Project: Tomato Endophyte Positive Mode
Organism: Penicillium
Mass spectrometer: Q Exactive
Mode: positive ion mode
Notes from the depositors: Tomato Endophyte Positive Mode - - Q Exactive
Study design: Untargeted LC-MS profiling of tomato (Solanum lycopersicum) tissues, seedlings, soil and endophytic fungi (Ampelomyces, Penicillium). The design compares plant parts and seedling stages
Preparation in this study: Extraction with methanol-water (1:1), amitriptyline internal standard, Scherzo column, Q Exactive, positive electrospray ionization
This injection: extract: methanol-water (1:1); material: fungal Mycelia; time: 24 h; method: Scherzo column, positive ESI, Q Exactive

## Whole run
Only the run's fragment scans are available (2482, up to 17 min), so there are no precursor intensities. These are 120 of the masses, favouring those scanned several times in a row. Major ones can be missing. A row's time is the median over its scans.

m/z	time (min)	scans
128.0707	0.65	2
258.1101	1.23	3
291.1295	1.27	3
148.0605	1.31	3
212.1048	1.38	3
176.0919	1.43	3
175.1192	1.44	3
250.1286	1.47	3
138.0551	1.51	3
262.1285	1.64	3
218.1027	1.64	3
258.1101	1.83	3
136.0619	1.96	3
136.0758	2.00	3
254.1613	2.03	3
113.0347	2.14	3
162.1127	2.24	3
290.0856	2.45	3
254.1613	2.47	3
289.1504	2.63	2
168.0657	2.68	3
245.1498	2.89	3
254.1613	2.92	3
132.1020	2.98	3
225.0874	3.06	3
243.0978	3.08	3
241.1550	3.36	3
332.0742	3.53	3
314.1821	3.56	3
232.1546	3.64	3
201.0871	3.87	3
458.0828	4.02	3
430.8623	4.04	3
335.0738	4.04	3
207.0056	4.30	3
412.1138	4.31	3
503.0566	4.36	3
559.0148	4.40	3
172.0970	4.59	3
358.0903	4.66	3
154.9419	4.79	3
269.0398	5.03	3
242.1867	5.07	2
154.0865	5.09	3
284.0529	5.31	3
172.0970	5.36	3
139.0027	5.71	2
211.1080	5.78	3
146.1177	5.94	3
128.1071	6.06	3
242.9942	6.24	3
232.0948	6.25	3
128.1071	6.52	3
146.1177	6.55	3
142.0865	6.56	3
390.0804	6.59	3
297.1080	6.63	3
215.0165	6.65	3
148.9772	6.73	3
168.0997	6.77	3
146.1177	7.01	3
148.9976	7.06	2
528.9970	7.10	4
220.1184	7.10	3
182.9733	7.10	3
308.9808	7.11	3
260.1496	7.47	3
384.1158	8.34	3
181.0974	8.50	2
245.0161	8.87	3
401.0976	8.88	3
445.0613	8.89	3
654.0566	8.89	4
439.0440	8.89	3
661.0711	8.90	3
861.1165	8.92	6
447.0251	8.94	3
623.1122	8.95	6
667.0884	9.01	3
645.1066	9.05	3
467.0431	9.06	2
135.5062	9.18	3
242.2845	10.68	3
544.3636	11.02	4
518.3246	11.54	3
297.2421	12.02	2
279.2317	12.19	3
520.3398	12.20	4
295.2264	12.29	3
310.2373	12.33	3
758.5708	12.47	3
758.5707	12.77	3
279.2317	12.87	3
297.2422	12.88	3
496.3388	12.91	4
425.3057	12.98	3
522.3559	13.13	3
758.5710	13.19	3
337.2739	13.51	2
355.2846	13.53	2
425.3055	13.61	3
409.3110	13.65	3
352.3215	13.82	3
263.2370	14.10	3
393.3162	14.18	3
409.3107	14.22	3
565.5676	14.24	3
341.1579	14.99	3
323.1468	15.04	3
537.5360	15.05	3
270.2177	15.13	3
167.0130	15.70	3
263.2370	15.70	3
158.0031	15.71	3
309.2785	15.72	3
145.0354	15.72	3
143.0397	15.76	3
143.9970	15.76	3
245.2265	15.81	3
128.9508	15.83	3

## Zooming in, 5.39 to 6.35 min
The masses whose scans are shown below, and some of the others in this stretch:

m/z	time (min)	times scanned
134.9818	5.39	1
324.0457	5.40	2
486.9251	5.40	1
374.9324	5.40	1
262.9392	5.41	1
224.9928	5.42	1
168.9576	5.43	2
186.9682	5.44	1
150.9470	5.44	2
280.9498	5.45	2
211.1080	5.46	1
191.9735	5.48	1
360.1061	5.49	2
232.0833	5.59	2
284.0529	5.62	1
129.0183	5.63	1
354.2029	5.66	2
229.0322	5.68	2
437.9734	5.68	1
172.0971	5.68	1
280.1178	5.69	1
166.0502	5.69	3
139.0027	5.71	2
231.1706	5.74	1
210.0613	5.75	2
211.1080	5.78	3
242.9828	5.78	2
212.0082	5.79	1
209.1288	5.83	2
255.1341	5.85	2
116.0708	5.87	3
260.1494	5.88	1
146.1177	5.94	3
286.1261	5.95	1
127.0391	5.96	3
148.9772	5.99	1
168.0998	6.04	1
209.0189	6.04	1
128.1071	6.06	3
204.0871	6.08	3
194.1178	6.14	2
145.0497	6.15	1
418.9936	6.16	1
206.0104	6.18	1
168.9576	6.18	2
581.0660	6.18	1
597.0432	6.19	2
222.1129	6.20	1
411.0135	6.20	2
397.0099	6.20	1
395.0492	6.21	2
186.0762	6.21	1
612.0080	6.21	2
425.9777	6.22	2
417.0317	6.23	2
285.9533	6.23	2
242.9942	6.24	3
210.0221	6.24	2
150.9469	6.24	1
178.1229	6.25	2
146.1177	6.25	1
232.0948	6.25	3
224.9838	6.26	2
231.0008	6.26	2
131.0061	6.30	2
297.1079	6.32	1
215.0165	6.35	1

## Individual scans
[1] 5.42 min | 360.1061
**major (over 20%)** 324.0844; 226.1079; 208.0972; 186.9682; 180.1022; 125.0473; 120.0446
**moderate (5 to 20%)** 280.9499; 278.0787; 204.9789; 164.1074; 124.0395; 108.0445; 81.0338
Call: Mass differences fit 2 H2O to 324.0844. Small ions: 164.1074 C10H14NO+, 124.0395 C6H6NO2+, 108.0445 C6H6NO+, 81.0338 C5H5O+. Ranked ion formulas (unconfirmed): C16H19NNaO7+, score 0.46.

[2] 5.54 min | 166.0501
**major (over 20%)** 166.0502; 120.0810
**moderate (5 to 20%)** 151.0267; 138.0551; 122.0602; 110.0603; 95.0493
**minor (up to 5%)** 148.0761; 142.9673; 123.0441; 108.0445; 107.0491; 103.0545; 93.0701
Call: Likely formula C8H7NO3 ([M+H]+, ion C8H8NO3+). Estimated probability 0.88.
Fragment ions: 95.0493 C6H7O+ (loss of C2HNO2) | 108.0445 C6H6NO+ (loss of C2H2O2) | 110.0603 C6H8NO+ (loss of C2O2) | 122.0602 C7H8NO+ (loss of CO2) | 123.0441 C7H7O2+ (loss of HNCO) | 138.0551 C7H8NO2+ (loss of CO) | 151.0267 C7H5NO3+• | 166.0502 precursor
Chance of each structure for C8H7NO3 [M+H]+: 46% Coixol, COc1ccc2nc(O)oc2c1 | 11% 5-methoxy-3H-1,3-benzoxazol-2-one, COc1ccc2oc(=O)[nH]c2c1 | 43% other

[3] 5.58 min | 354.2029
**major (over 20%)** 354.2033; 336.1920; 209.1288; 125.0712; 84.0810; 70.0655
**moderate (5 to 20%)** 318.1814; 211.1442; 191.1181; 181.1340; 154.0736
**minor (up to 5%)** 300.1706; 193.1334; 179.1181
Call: Ion formula probably C17H28N3O5+. Estimated probability 0.86.
Fragment ions: 70.0655 C4H8N+ | 84.0810 C5H10N+ | 125.0712 C6H9N2O+ | 179.1181 C10H15N2O+ (loss of C7H13NO4) | 181.1340 C10H17N2O+ (loss of C7H11NO4) | 191.1181 C11H15N2O+ (loss of C6H13NO4) | 193.1334 C11H17N2O+ (loss of C6H11NO4) | 209.1288 C11H17N2O2+ (loss of C6H11NO3) | 211.1442 C11H19N2O2+ (loss of C6H9NO3) | 300.1706 C17H22N3O2+ (loss of 3 H2O) | 318.1814 C17H24N3O3+ (loss of 2 H2O) | 336.1920 C17H26N3O4+ (loss of H2O) | 354.2033 precursor

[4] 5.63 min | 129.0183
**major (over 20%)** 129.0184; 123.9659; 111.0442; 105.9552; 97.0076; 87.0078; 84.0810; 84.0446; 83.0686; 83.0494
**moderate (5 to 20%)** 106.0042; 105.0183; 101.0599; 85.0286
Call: Mass differences fit C2H2O to 87.0078, CO2 to 85.0286. Small ions: 87.0078 C3H3O3+, 85.0286 C4H5O2+.

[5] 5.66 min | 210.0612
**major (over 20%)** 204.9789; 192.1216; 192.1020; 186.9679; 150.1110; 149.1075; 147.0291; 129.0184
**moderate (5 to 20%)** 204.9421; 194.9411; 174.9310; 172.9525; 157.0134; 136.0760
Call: Ion formula C6H12NO7+; adduct and structure open. A better scan would help confirm this. Some main peaks are unassigned, so the spectrum may be mixed.

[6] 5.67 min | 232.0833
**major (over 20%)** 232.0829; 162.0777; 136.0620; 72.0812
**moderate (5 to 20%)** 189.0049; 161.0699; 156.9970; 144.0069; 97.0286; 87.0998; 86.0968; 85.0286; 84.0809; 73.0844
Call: Ion formula C10H10N5O2+; adduct and structure open. Estimated probability 0.98.
Fragment ions: 85.0286 C4H5O2+ (loss of C6H5N5) | 97.0286 C5H5O2+ (loss of C5H5N5) | 136.0620 C5H6N5+ (loss of C5H4O2) | 162.0777 C7H8N5+ (loss of C3H2O2) | 232.0829 precursor

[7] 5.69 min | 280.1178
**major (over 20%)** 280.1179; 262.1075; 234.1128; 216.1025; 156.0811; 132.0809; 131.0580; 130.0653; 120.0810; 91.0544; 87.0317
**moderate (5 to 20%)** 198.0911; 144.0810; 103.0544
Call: Ion formula probably C14H18NO5+. Estimated probability 0.53.
Fragment ions: 91.0544 C7H7+ (loss of C7H11NO5) | 103.0544 C8H7+ (loss of C6H11NO5) | 120.0810 C8H10N+ (loss of C6H8O5) | 130.0653 C9H8N+ (loss of C5H10O5) | 132.0809 C9H10N+ (loss of C5H8O5) | 144.0810 C10H10N+ (loss of C4H8O5) | 156.0811 C11H10N+ (loss of C3H8O5) | 198.0911 C13H12NO+ | 216.1025 C13H14NO2+ (loss of CH2O2 + H2O) | 234.1128 C13H16NO3+ (loss of CH2O2) | 262.1075 C14H16NO4+ (loss of H2O) | 280.1179 precursor
Chance of each structure for C14H19NO6 [M+H-H2O]+: 27% O=C(O)C(Cc1ccccc1)NCC(=O)C(O)C(O)CO | 9% O=C(O)C(Cc1ccccc1)NCC1(O)OCC(O)C1O | 64% other

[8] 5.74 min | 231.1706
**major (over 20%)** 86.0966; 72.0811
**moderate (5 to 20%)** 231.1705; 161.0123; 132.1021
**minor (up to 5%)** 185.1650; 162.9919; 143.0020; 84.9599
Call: Likely formula C11H22N2O3 ([M+H]+, ion C11H23N2O3+). Estimated probability 0.97. Class: Carboxylic acids and derivatives.
Fragment ions: 72.0811 C4H10N+ (loss of C7H13NO3) | 86.0966 C5H12N+ (loss of C6H11NO3) | 132.1021 C6H14NO2+ (loss of C5H9NO) | 231.1705 precursor
Chance of each structure for C11H22N2O3 [M+H]+: 8% Valylleucine, CC(C)CC(NC(=O)C(N)C(C)C)C(=O)O | 5% ValylIsoleucine, CCC(C)C(NC(=O)C(N)C(C)C)C(=O)O | 87% other

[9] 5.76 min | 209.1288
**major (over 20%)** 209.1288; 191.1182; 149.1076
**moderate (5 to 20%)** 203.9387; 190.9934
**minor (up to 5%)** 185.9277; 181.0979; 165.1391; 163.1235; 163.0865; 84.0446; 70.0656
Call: Ion formula C11H17N2O2+; adduct and structure open. Estimated probability 0.99.
Fragment ions: 70.0656 C4H8N+ (loss of C7H9NO2) | 149.1076 C9H13N2+ (loss of C2H4O2) | 165.1391 C10H17N2+ (loss of CO2) | 181.0979 C9H13N2O2+ (loss of C2H4) | 191.1182 C11H15N2O+ (loss of H2O) | 209.1288 precursor

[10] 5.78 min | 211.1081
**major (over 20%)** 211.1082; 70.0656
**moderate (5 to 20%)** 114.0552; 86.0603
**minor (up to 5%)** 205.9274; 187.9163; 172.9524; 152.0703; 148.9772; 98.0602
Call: Likely formula C10H14N2O3 ([M+H]+, ion C10H15N2O3+). Estimated probability 0.89. Class: Carboxylic acids and derivatives.
Fragment ions: 70.0656 C4H8N+ (loss of C6H7NO3) | 86.0603 C4H8NO+ (loss of C6H7NO2) | 98.0602 C5H8NO+ (loss of C5H7NO2) | 114.0552 C5H8NO2+ (loss of C5H7NO) | 152.0703 C8H10NO2+ (loss of C2H5NO) | 211.1082 precursor
Chance of each structure for C10H14N2O3 [M+H]+: 33% Cyclic-Pro-hyp, O=C1C2CC(O)CN2C(=O)C2CCCN12 | 6% C=CCC1C(=O)N2CCCC2C(=O)N1O | 61% other

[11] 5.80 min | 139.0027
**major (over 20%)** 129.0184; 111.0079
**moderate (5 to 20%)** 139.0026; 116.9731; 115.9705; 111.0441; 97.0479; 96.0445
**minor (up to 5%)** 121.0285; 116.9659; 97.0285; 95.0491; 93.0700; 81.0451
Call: Ion formula C6H3O4+; adduct and structure open. Estimated probability 0.98.
Fragment ions: 111.0079 C5H3O3+ (loss of CO) | 139.0026 precursor

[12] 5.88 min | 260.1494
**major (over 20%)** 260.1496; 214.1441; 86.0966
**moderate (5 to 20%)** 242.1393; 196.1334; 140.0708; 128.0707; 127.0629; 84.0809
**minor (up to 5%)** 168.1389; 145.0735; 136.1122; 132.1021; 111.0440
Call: Level 3: related to the [M+H]+ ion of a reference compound, CC(C)CC(NCCCCCC(=O)O)C(=O)O, with +O -H2 (+13.9793 Da). 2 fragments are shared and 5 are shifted. Ion C12H22NO5+, neutral C12H21NO5. Most simply CH2 oxidized to a carbonyl, position undetermined. The scaffold is a hypothesis.
Fragment ions: 86.0966 C5H12N+ (loss of C7H10O5) | 111.0440 C6H7O2+ (loss of C6H15NO3) | 128.0707 C6H10NO2+ (loss of C6H12O3) | 132.1021 C6H14NO2+ (loss of C6H8O3) | 140.0708 C7H10NO2+ (loss of C5H12O3) | 168.1389 C10H18NO+ (loss of C2H4O4) | 196.1334 C11H18NO2+ (loss of CH2O2 + H2O) | 214.1441 C11H20NO3+ (loss of CH2O2) | 260.1496 precursor

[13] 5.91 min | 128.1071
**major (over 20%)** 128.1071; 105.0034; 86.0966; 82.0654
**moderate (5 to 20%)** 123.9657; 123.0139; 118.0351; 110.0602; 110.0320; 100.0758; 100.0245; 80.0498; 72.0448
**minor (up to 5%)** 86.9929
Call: Ion formula C7H14NO+; adduct and structure open. Estimated probability 0.99.
Fragment ions: 72.0448 C3H6NO+ (loss of C4H8) | 80.0498 C5H6N+ | 82.0654 C5H8N+ (loss of C2H6O) | 86.0966 C5H12N+ (loss of C2H2O) | 100.0758 C5H10NO+ (loss of C2H4) | 128.1071 precursor

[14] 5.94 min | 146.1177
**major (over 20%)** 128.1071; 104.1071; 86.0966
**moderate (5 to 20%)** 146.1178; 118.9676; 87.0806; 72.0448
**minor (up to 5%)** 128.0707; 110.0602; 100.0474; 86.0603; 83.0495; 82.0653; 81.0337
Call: Ion formula C7H16NO2+; adduct and structure open. Estimated probability 1.00.
Fragment ions: 72.0448 C3H6NO+ (loss of C4H10O) | 86.0966 C5H12N+ (loss of C2H4O2) | 87.0806 C5H11O+ (loss of C2H5NO) | 104.1071 C5H14NO+ (loss of C2H2O) | 128.1071 C7H14NO+ (loss of H2O) | 146.1178 precursor

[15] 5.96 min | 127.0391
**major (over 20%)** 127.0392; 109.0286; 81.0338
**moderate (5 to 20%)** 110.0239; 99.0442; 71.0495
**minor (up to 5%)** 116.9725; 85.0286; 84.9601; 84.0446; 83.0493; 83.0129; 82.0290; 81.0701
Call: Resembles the [M+H]+ spectrum of a known compound (Cc1cc(O)c(C)o1, m/z 113.0597); the precursor differs by +O -H2. (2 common, 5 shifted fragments) So [M+H]+ of C6H6O3. The formula is firmer than the structure.
Fragment ions: 71.0495 C4H7O+ (loss of C2O2) | 81.0338 C5H5O+ (loss of CH2O2) | 83.0129 C4H3O2+ (loss of C2H4O) | 85.0286 C4H5O2+ (loss of C2H2O) | 99.0442 C5H7O2+ (loss of CO) | 109.0286 C6H5O2+ (loss of H2O) | 127.0392 precursor

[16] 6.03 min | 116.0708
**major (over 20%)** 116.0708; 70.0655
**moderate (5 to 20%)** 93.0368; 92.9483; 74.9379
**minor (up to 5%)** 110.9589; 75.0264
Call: Likely formula C5H9NO2 ([M+H]+, ion C5H10NO2+). Estimated probability 0.94.
Fragment ions: 70.0655 C4H8N+ (loss of CH2O2) | 116.0708 precursor
Chance of each structure for C5H9NO2 [M+H]+: 41% Proline, O=C(O)C1CCCN1 | 59% other

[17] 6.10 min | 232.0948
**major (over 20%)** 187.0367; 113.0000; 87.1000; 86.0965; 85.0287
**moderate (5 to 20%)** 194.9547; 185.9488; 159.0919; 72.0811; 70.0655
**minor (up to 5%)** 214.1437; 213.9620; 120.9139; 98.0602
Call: Ion formula C11H15NNaO3+; adduct and structure open. This ion alone may not settle the call. Estimated probability 0.91.
Fragment ions: 70.0655 C4H8N+ (loss of C7H7NaO3) | 72.0811 C4H10N+ (loss of C7H5NaO3) | 85.0287 C4H5O2+ (loss of C7H10NNaO) | 86.0965 C5H12N+ (loss of C6H3NaO3) | 98.0602 C5H8NO+ (loss of C6H7NaO2) | 187.0367 C9H8NaO3+ (loss of C2H7N)

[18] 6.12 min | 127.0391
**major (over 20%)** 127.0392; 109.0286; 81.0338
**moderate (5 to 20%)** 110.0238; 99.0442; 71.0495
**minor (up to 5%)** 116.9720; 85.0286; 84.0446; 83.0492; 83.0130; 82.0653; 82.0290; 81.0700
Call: Ion formula C6H7O3+; adduct and structure open. Estimated probability 1.00.
Fragment ions: 71.0495 C4H7O+ (loss of C2O2) | 81.0338 C5H5O+ (loss of CH2O2) | 85.0286 C4H5O2+ (loss of C2H2O) | 99.0442 C5H7O2+ (loss of CO) | 109.0286 C6H5O2+ (loss of H2O) | 127.0392 precursor

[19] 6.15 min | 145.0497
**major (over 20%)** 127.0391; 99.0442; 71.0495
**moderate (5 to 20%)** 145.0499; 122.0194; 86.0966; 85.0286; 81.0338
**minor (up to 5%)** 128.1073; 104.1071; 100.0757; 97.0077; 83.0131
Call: Ion formula C6H9O4+; adduct and structure open. Estimated probability 1.00.
Fragment ions: 71.0495 C4H7O+ (loss of C2H2O3) | 81.0338 C5H5O+ (loss of CH2O2 + H2O) | 85.0286 C4H5O2+ (loss of C2H4O2) | 99.0442 C5H7O2+ (loss of CH2O2) | 127.0391 C6H7O3+ (loss of H2O) | 145.0499 precursor

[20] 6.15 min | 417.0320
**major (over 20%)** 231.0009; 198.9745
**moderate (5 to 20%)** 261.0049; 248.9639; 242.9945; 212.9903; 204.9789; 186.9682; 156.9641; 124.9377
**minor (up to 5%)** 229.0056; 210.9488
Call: Ranked ion formulas (unconfirmed): C17H13N4O5S2+, score 0.20.

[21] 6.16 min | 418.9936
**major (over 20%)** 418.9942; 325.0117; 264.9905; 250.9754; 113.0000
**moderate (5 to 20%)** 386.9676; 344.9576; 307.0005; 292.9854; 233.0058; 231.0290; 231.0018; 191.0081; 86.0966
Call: Mass differences fit CH4O to 386.9676. Small ions: 86.0966 C5H12N+.

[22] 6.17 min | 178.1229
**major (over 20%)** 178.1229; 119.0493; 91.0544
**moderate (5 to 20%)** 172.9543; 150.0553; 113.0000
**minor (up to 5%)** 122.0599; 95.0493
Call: Ion formula C11H16NO+; adduct and structure open. Estimated probability 1.00.
Fragment ions: 91.0544 C7H7+ (loss of C4H9NO) | 119.0493 C8H7O+ (loss of C3H9N) | 178.1229 precursor
Chance of each structure for C11H16NO [M]+: 12% [(E)-2-(4-hydroxyphenyl)ethenyl]-trimethylazanium, C[N+](C)(C)C=Cc1ccc(O)cc1 | 10% trimethyl(phenacyl)azanium, C[N+](C)(C)CC(=O)c1ccccc1 | 6% trimethyl-(4-methylbenzoyl)azanium, Cc1ccc(C(=O)[N+](C)(C)C)cc1 | 5% (2-formylphenyl)methyl-trimethylazanium, C[N+](C)(C)Cc1ccccc1C=O | 67% other

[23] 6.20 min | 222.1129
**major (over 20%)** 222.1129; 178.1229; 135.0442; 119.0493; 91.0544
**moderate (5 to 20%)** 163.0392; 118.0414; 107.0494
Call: Ion formula C12H16NO3+; adduct and structure open. Estimated probability 1.00.
Fragment ions: 91.0544 C7H7+ (loss of C5H9NO3) | 107.0494 C7H7O+ (loss of C5H9NO2) | 118.0414 C8H6O+• | 119.0493 C8H7O+ (loss of C4H9NO2) | 135.0442 C8H7O2+ (loss of C4H9NO) | 163.0392 C9H7O3+ (loss of C3H9N) | 178.1229 C11H16NO+ (loss of CO2) | 222.1129 precursor

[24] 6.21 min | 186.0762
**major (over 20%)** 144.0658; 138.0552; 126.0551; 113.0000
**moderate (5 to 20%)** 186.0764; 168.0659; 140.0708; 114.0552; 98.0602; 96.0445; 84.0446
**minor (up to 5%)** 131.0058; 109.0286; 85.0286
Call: Likely formula C8H15NO6 ([M+H-2H2O]+, ion C8H12NO4+). Estimated probability 0.87.
Fragment ions: 84.0446 C4H6NO+ (loss of C4H6O3) | 85.0286 C4H5O2+ (loss of C4H7NO2) | 96.0445 C5H6NO+ (loss of C3H6O3) | 98.0602 C5H8NO+ (loss of C3H4O3) | 114.0552 C5H8NO2+ (loss of C3H4O2) | 126.0551 C6H8NO2+ (loss of C2H4O2) | 138.0552 C7H8NO2+ (loss of CH4O2) | 140.0708 C7H10NO2+ (loss of CH2O2) | 144.0658 C6H10NO3+ (loss of C2H2O) | 168.0659 C8H10NO3+ (loss of H2O) | 186.0764 precursor
Chance of each structure: 23% N-acetylglucosamine, CC(=O)NC1C(O)OC(CO)C(O)C1O as [M+H-2H2O]+ | 18% N-Acetyl-D-Mannosamine, CC(=O)NC(C=O)C(O)C(O)C(O)CO as [M+H-2H2O]+ | 6% CC(=O)NC1C2OCC(O2)C(O)C1O as [M+H-H2O]+ | 3% 2-Acetamidoglucal, CC(=O)NC1=COC(CO)C(O)C1O as [M+H-H2O]+ | 50% other

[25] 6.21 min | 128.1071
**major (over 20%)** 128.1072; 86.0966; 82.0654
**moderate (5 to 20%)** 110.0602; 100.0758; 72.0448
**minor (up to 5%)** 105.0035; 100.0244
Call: Ion formula C7H14NO+; adduct and structure open. Estimated probability 0.99.
Fragment ions: 72.0448 C3H6NO+ (loss of C4H8) | 82.0654 C5H8N+ (loss of C2H6O) | 86.0966 C5H12N+ (loss of C2H2O) | 100.0758 C5H10NO+ (loss of C2H4) | 128.1072 precursor

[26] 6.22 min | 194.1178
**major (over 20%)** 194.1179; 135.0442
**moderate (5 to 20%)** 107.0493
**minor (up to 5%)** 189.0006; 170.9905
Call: Ion formula C11H16NO2+; adduct and structure open. Estimated probability 0.99.
Fragment ions: 107.0493 C7H7O+ (loss of C4H9NO) | 135.0442 C8H7O2+ (loss of C3H9N) | 194.1179 precursor

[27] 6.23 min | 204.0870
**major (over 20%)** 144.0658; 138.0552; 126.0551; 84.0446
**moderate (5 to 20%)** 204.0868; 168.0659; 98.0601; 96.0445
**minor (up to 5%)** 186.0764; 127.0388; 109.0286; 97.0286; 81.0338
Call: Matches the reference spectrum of N-acetylglucosamine. Formula C8H15NO6, ion [M+H-H2O]+, structure CC(=O)NC1C(O)OC(CO)C(O)C1O. The isomer N-Acetyl-D-Mannosamine (CC(O)=NC(C=O)C(O)C(O)C(O)CO) fits about as well. Belongs to Organooxygen compounds.
Fragment ions: 81.0338 C5H5O+ (loss of C3H9NO4) | 84.0446 C4H6NO+ (loss of C4H8O4) | 96.0445 C5H6NO+ (loss of C3H8O4) | 97.0286 C5H5O2+ (loss of C3H9NO3) | 98.0601 C5H8NO+ (loss of C3H6O4) | 109.0286 C6H5O2+ | 126.0551 C6H8NO2+ (loss of C2H6O3) | 127.0388 C6H7O3+ (loss of C2H7NO2) | 138.0552 C7H8NO2+ | 144.0658 C6H10NO3+ (loss of C2H4O2) | 168.0659 C8H10NO3+ (loss of 2 H2O) | 186.0764 C8H12NO4+ (loss of H2O) | 204.0868 precursor

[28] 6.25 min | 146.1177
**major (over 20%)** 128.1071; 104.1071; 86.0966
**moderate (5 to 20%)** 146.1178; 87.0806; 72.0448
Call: Ion formula C7H16NO2+; adduct and structure open. Estimated probability 1.00.
Fragment ions: 72.0448 C3H6NO+ (loss of C4H10O) | 86.0966 C5H12N+ (loss of C2H4O2) | 87.0806 C5H11O+ (loss of C2H5NO) | 104.1071 C5H14NO+ (loss of C2H2O) | 128.1071 C7H14NO+ (loss of H2O) | 146.1178 precursor

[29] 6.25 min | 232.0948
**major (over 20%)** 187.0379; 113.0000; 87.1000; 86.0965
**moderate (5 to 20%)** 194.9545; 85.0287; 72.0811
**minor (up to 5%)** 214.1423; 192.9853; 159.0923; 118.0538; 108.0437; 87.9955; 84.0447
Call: Ion formula C11H15NNaO3+; adduct and structure open. This ion alone may not settle the call. Estimated probability 0.96.
Fragment ions: 72.0811 C4H10N+ (loss of C7H5NaO3) | 84.0447 C4H6NO+ (loss of C7H9NaO2) | 85.0287 C4H5O2+ (loss of C7H10NNaO) | 86.0965 C5H12N+ (loss of C6H3NaO3)

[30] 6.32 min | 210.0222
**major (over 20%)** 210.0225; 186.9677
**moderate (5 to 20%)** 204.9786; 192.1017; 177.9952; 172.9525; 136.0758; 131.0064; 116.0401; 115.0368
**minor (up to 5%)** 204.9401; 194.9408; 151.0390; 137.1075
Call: Ion formula probably C4H11NaO6P+. The selected precursor is its M+1 isotope peak.

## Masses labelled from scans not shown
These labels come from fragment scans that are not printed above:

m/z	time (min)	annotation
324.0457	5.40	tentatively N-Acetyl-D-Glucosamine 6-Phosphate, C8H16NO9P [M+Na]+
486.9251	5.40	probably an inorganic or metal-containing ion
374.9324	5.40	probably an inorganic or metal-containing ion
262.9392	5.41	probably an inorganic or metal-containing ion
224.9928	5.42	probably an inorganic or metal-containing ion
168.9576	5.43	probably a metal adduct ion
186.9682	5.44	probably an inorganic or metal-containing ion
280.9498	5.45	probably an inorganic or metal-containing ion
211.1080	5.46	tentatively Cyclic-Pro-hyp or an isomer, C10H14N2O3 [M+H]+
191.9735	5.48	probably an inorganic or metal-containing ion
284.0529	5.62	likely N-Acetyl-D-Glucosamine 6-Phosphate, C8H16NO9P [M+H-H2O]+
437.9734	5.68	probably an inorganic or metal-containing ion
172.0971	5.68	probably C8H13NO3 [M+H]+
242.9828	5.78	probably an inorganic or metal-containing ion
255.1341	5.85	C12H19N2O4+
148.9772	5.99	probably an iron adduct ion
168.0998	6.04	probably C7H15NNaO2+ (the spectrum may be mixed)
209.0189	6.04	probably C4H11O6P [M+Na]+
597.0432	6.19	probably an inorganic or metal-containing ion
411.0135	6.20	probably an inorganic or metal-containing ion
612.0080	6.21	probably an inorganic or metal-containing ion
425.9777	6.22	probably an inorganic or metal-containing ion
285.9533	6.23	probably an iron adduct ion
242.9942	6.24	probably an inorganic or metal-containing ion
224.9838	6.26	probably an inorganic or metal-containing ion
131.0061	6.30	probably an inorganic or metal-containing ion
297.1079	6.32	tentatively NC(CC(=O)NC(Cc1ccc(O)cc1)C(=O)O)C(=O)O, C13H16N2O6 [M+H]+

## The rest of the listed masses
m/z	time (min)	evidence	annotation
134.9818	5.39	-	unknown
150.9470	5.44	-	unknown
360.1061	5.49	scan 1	unknown
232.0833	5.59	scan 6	C10H10N5O2+
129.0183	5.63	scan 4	unknown
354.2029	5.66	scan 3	tentatively C17H28N3O5+
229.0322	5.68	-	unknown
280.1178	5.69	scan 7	tentatively C14H18NO5+
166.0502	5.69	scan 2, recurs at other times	probably C8H7NO3 [M+H]+ (perhaps background, or a peak's tail)
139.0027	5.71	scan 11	C6H3O4+
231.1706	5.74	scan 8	probably C11H22N2O3 [M+H]+
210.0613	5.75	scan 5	probably C6H12NO7+ (the spectrum may be mixed)
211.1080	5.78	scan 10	probably C10H14N2O3 [M+H]+
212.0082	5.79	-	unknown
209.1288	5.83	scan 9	C11H17N2O2+
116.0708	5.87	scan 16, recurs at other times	probably C5H9NO2 [M+H]+ (perhaps background, or a peak's tail)
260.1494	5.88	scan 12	probably C12H21NO5 [M+H]+
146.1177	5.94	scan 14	C7H16NO2+
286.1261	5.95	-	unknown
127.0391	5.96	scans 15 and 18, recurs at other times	probably C6H6O3 [M+H]+ (perhaps background, or a peak's tail)
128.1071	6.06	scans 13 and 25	C7H14NO+
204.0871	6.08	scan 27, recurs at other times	putatively N-acetylglucosamine or an isomer, C8H15NO6 [M+H-H2O]+ (perhaps background, or a peak's tail)
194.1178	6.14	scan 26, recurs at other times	C11H16NO2+ (perhaps background, or a peak's tail)
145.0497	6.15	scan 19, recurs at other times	C6H9O4+ (perhaps background, or a peak's tail)
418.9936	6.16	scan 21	unknown
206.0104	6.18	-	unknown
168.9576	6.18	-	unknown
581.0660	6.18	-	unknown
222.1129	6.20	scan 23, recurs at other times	C12H16NO3+ (perhaps background, or a peak's tail)
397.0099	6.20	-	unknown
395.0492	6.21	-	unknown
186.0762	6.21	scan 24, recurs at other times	probably C8H15NO6 [M+H-2H2O]+ (perhaps background, or a peak's tail)
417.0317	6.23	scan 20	unknown
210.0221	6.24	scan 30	perhaps an isotope peak of C4H11NaO6P+
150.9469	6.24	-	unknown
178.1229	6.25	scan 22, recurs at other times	C11H16NO+ (perhaps background, or a peak's tail)
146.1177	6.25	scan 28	C7H16NO2+
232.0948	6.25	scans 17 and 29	probably C11H15NNaO3+
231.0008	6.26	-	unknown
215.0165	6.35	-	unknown